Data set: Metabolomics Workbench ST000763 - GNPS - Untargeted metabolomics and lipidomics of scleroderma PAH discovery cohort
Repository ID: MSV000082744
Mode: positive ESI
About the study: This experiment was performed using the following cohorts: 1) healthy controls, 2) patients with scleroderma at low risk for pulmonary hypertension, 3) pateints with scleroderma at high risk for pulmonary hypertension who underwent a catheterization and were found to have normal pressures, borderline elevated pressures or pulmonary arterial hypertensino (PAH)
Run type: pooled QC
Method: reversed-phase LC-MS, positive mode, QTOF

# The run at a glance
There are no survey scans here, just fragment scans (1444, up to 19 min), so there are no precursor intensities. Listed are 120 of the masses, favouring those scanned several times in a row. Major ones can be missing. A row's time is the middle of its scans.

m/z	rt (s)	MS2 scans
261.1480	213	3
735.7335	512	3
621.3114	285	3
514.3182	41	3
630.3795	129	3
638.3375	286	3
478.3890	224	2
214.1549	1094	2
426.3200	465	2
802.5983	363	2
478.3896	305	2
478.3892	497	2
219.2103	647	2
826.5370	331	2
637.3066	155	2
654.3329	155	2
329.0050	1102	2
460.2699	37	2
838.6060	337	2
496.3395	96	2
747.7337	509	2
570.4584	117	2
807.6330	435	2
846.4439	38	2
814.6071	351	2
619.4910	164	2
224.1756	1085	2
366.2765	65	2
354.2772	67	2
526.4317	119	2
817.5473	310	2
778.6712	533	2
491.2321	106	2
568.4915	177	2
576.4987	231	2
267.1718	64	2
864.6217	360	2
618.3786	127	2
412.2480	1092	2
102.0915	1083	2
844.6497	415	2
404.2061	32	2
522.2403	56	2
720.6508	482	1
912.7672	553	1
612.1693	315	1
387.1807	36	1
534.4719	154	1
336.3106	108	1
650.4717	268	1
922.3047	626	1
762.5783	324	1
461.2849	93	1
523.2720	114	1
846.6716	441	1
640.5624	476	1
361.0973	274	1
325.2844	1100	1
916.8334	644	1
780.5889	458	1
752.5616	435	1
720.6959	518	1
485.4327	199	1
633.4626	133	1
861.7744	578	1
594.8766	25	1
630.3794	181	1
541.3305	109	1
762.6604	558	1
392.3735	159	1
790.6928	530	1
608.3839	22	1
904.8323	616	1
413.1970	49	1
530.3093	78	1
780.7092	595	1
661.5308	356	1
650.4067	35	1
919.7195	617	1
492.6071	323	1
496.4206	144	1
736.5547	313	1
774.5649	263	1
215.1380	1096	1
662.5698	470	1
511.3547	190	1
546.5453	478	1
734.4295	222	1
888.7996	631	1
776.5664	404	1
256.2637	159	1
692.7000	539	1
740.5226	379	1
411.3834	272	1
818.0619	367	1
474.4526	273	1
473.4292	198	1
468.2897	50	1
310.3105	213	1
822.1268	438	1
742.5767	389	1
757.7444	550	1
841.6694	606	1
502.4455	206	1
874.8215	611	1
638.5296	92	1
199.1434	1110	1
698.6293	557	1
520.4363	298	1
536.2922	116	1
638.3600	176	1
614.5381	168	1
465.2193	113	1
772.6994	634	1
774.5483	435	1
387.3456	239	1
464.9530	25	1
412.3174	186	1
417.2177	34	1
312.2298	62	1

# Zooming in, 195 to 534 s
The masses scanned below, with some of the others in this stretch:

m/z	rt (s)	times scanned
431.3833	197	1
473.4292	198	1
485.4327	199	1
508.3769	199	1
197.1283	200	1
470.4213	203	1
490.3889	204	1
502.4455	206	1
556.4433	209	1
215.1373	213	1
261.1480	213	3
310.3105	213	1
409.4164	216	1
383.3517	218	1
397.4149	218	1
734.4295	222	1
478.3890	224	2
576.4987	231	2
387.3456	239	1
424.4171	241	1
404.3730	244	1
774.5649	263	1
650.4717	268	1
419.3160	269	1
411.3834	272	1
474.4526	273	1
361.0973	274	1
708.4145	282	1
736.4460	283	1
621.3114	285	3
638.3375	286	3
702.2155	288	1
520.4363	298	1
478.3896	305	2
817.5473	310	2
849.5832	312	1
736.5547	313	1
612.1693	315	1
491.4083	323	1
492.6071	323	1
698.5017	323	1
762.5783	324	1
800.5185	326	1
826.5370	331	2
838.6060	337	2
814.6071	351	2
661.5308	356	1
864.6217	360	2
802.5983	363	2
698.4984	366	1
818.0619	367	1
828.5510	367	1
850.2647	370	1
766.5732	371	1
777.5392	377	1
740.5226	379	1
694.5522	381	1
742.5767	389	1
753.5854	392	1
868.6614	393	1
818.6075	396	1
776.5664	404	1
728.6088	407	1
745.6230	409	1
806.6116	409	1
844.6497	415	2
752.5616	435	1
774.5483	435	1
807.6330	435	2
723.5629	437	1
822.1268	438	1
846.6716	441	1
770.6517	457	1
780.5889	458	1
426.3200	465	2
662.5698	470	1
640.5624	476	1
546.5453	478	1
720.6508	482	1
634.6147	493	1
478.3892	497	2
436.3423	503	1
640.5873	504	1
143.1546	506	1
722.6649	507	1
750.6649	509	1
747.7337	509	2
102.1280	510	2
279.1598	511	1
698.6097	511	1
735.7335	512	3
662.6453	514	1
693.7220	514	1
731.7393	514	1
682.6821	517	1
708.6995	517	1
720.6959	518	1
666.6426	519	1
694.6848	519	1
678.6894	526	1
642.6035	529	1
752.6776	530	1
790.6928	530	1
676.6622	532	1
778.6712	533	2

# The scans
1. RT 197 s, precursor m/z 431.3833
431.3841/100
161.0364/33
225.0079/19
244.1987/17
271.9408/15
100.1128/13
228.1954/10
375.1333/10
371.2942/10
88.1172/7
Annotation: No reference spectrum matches. Formula: undetermined. Fragments with one fitting formula: 100.1128 C6H14N+.

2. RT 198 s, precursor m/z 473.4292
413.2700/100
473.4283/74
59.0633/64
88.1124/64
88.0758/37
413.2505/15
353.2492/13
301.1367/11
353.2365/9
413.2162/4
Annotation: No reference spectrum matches. Formula: undetermined. Fragments with one fitting formula: 88.1124 C5H14N+, 88.0758 C4H10NO+.

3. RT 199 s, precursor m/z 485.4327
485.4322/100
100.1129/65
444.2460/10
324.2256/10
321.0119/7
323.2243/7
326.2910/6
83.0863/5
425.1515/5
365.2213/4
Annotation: Best ion formula, uncertain: C28H57N2O4+. This scan alone may not settle the call.
Assigned peaks: 83.0863 C6H11+; 100.1129 C6H14N+; 485.4322 precursor

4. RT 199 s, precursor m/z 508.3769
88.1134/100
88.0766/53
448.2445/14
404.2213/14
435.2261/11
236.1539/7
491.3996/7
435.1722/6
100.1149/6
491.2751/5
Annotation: Best ion formula, uncertain: C28H55KNO4+. This ion alone may not settle the call.

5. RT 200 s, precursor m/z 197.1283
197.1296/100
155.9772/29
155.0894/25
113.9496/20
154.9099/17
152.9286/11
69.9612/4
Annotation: Best ion formula, uncertain: C10H17N2O2+. This scan alone may not settle the call.

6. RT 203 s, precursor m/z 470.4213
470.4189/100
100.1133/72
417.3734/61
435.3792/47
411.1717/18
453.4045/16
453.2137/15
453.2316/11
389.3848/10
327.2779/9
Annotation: The ion is C28H56NO4+. This scan alone may not settle the call.

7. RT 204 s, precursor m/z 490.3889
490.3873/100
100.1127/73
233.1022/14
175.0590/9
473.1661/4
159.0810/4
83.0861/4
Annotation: Best ion formula, uncertain: C30H52NO4+.
Assigned peaks: 83.0861 C6H11+; 100.1127 C6H14N+; 159.0810 C11H11O+; 490.3873 precursor

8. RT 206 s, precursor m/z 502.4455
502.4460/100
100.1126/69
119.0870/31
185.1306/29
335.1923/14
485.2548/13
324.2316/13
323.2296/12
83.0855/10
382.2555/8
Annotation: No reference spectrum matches. Formula: undetermined. Fragments with one fitting formula: 100.1126 C6H14N+, 83.0855 C6H11+.

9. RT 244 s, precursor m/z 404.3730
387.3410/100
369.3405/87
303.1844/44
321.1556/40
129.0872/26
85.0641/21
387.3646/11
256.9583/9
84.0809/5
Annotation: Best ion formula, uncertain: C23H50NO4+. This ion alone may not settle the call.

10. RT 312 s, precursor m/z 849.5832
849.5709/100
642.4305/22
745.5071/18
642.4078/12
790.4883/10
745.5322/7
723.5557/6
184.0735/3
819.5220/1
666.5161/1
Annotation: Best ion formula, uncertain: C46H84NNaO9P+. What was isolated is the M+1 isotope of that ion.

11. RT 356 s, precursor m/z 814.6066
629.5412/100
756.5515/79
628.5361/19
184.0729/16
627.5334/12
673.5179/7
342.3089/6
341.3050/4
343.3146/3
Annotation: Best ion formula, uncertain: C44H85N3O8P+. This ion alone may not settle the call.
Assigned peaks: 184.0729 C5H15NO4P+; 341.3050 C21H41O3+; 673.5179 C38H74O7P+; 756.5515 C42H79NO8P+ (loss of C2H6N2)

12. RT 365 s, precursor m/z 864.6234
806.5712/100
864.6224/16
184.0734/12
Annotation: Best ion formula, uncertain: C46H88NO13+. What was isolated is the M+2 isotope of that ion.

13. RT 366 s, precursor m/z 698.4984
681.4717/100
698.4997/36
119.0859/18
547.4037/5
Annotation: Best ion formula, uncertain: C42H68NO7+.
Assigned peaks: 119.0859 C9H11+; 681.4717 C42H65O7+ (loss of NH3); 698.4997 precursor
Possible structures for C42H64O7 [M+NH4]+ (probability): CCCCCCCCCCCCCCCCCC(=O)OCC(O)C1OC(c2ccc(C)c(C)c2)OC2COC(c3ccc(C)c(C)c3)OC21, p=0.14; other, p=0.86

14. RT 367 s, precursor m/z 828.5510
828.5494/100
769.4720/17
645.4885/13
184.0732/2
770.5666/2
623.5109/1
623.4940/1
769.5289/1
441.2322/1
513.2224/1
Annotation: The ion is C46H80NNaO8P+.

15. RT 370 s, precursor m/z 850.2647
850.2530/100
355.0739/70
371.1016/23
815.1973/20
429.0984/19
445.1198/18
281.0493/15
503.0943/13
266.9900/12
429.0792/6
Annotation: Likely siloxane background ion.

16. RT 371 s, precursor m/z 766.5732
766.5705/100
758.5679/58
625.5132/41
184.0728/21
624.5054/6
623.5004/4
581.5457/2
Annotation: The ion is C44H81NO7P+. Likely class: Glycerophospholipids.
Assigned peaks: 184.0728 C5H15NO4P+; 623.5004 C34H72O7P+; 766.5705 precursor

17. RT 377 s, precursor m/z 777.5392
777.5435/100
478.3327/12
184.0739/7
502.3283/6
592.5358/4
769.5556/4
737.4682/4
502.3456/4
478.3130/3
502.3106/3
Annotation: Best ion formula, uncertain: C40H78N2O10P+.

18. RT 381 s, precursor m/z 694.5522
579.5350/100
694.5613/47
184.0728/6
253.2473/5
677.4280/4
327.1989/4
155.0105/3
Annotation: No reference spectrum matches. Formula candidates: C41H77NO5P+ 0.15.

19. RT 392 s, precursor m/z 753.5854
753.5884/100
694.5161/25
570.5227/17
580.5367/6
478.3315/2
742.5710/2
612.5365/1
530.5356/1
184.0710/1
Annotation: Likely the lipid SM 36:1;O2 (C41H83N2O6P, [M+Na]+).
Assigned peaks: 478.3315 C24H49NO6P+; 612.5365 C40H70NO3+; 694.5161 C38H74NNaO6P+ (loss of C3H9N); 753.5884 precursor

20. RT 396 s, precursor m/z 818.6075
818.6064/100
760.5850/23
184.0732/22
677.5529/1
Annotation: Best ion formula, uncertain: C48H85NO7P+.

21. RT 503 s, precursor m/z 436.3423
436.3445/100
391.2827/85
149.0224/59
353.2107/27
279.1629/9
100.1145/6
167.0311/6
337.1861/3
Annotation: The ion is C26H46NO4+. This scan alone may not settle the call.

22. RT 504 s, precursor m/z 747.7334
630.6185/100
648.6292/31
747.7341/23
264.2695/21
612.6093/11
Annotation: Tentatively the lipid Cer 48:3;O2 (C48H91NO3, [M+NH4]+).
Assigned peaks: 264.2695 C18H34N+; 630.6185 C42H80NO2+; 648.6292 C42H82NO3+ (loss of C6H13N); 747.7341 precursor

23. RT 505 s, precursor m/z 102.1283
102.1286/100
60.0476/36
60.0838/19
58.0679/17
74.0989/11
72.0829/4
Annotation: Best ion formula, uncertain: C6H16N+.

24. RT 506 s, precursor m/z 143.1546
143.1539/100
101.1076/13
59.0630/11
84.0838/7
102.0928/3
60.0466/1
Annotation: C8H19N2+; most likely C8H18N2 as [M+H]+. No structure assigned.

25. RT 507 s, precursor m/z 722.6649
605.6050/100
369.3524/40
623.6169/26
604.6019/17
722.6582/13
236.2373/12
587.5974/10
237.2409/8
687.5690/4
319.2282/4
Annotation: Best ion formula, uncertain: C45H88NO5+.
Assigned peaks: 236.2373 C16H30N+; 319.2282 C20H31O3+; 369.3524 C27H45+; 604.6019 C40H78NO2+; 605.6050 C44H77+; 722.6582 precursor

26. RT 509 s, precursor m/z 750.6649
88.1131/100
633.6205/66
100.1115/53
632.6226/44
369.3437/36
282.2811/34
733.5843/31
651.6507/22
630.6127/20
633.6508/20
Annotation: Best ion formula, uncertain: C46H88NO6+. This scan alone may not settle the call.

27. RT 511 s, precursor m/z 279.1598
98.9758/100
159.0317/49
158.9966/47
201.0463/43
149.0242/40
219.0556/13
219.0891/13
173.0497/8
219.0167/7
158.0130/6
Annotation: Likely calcium adduct ion: CaC10H27N2O4+.

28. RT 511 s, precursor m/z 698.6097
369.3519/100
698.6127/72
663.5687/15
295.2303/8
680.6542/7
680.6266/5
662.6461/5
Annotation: C45H80NO4+; most likely C45H76O4 as [M+NH4]+. No structure assigned. This scan alone may not settle the call.
Assigned peaks: 369.3519 C27H45+; 663.5687 C45H75O3+ (loss of H2O + NH3); 698.6127 precursor

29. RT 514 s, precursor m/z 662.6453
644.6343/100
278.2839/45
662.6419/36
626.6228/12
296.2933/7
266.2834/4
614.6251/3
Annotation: Tentatively the lipid Cer 43:2;O2 (C43H83NO3, [M+H]+).
Assigned peaks: 278.2839 C19H36N+; 626.6228 C43H80NO+ (loss of 2 H2O); 644.6343 C43H82NO2+ (loss of H2O); 662.6419 precursor

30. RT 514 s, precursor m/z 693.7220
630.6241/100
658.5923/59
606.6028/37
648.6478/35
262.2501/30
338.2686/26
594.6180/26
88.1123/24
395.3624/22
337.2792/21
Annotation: Likely inorganic or metal-containing ion. This scan alone may not settle the call.

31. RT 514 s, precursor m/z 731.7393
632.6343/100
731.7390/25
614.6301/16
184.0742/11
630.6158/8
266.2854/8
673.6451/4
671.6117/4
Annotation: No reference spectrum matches. Formula candidates: C48H95N2O2+ 0.49.

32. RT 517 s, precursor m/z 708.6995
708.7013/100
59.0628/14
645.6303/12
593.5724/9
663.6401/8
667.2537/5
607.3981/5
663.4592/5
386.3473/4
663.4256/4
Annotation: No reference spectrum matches. Formula: undetermined. Losses from the precursor: C2H7N to 663.6401.

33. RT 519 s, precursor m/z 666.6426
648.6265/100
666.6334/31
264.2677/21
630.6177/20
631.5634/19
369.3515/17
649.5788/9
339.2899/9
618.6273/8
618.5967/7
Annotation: Likely the lipid Cer 42:1;O3 (C42H83NO4, [M+H]+). This scan alone may not settle the call.
Assigned peaks: 264.2677 C18H34N+; 339.2899 C21H39O3+; 630.6177 C42H80NO2+ (loss of 2 H2O); 648.6265 C42H82NO3+ (loss of H2O); 666.6334 precursor

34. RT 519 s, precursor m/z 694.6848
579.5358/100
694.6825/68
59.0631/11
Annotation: Likely inorganic or metal-containing ion.

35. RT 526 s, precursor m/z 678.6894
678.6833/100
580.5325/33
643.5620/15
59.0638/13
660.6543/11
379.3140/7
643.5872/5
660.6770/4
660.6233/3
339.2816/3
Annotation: Likely inorganic or metal-containing ion. This scan alone may not settle the call.

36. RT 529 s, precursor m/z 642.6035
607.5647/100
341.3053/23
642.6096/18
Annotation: Best ion formula, uncertain: C39H80NO5+.
Assigned peaks: 341.3053 C21H41O3+; 607.5647 C39H75O4+ (loss of H2O + NH3); 642.6096 precursor

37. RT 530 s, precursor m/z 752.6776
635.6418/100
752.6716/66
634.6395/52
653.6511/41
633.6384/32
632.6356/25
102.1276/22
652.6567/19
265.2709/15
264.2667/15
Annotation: Best ion formula, uncertain: C46H90NO6+. This scan alone may not settle the call.

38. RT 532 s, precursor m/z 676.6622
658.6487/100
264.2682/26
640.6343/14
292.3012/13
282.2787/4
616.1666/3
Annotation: Tentatively the lipid Cer 44:2;O2 (C44H85NO3, [M+H]+).
Assigned peaks: 264.2682 C18H34N+; 292.3012 C20H38N+; 658.6487 C44H84NO2+ (loss of H2O)

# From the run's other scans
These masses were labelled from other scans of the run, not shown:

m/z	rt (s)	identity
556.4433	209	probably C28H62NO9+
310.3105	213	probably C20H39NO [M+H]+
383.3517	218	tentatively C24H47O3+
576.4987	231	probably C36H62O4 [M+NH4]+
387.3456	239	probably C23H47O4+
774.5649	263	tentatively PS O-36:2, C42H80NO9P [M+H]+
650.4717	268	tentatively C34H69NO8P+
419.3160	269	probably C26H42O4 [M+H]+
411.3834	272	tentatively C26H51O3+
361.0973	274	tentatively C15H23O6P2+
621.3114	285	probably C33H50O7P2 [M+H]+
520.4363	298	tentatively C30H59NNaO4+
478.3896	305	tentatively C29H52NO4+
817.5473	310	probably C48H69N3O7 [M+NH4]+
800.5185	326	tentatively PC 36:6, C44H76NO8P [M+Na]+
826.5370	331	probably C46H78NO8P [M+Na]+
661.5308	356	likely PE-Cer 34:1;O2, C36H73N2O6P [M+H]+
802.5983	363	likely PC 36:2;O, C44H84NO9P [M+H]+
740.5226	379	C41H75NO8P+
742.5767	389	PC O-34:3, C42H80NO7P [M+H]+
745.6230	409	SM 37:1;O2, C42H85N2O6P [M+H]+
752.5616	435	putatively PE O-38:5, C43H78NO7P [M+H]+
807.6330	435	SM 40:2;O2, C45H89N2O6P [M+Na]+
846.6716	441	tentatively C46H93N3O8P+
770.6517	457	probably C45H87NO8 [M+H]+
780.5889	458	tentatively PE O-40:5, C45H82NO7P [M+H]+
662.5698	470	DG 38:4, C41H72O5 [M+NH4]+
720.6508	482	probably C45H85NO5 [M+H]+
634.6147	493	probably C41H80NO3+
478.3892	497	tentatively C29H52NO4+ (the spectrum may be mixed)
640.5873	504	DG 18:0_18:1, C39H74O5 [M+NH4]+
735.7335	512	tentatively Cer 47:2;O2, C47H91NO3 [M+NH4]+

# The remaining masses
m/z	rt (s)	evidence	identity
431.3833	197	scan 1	unknown
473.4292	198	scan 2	unknown
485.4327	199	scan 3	tentatively C28H57N2O4+
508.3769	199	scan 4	tentatively C28H55KNO4+
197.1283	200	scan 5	tentatively C10H17N2O2+
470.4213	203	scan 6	probably C28H56NO4+
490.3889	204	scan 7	tentatively C30H52NO4+
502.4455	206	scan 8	unknown
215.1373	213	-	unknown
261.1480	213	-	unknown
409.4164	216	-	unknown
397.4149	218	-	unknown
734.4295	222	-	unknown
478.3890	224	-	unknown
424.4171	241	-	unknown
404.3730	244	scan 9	tentatively C23H50NO4+
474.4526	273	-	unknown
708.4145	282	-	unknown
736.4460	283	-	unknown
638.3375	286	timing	probably [M+NH4]+ of the molecule that gives 621.3114 (C33H50O7P2)
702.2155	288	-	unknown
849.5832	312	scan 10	perhaps an isotope peak of C46H84NNaO9P+
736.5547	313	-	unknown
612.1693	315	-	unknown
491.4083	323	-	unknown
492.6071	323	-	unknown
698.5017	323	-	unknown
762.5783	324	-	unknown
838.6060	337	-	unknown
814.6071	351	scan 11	tentatively C44H85N3O8P+
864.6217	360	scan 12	perhaps an isotope peak of C46H88NO13+
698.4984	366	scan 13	tentatively C42H68NO7+
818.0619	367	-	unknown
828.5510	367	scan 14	probably C46H80NNaO8P+
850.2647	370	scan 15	probably a siloxane background ion
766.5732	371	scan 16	C44H81NO7P+
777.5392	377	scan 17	tentatively C40H78N2O10P+
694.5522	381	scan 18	unknown
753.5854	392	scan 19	likely SM 36:1;O2, C41H83N2O6P [M+Na]+
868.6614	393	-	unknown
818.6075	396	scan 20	tentatively C48H85NO7P+
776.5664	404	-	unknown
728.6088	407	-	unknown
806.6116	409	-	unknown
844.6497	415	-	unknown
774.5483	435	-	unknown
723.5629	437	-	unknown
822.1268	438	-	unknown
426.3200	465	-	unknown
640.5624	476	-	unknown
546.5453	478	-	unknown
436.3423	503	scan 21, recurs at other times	probably C26H46NO4+ (perhaps background, or a peak's tail)
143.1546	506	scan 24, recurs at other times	probably C8H18N2 [M+H]+ (perhaps background, or a peak's tail)
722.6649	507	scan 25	tentatively C45H88NO5+
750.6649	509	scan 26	tentatively C46H88NO6+
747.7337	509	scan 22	tentatively Cer 48:3;O2, C48H91NO3 [M+NH4]+
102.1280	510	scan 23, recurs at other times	tentatively C6H16N+ (perhaps background, or a peak's tail)
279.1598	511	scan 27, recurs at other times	probably a calcium adduct ion (perhaps background, or a peak's tail)
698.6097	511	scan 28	probably C45H76O4 [M+NH4]+
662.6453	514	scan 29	tentatively Cer 43:2;O2, C43H83NO3 [M+H]+
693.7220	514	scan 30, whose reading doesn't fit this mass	unknown
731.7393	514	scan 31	unknown
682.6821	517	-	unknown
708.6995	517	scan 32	unknown
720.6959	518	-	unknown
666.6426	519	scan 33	likely Cer 42:1;O3, C42H83NO4 [M+H]+
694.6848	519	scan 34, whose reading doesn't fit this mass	unknown
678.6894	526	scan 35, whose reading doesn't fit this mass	unknown
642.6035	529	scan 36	tentatively C39H80NO5+
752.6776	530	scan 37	tentatively C46H90NO6+
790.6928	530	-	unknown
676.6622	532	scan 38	tentatively Cer 44:2;O2, C44H85NO3 [M+H]+
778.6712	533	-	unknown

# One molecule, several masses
- At 285 s, 2 masses probably come from one molecule, C33H50O7P2: 621.3114 [M+H]+ and 638.3375 [M+NH4]+.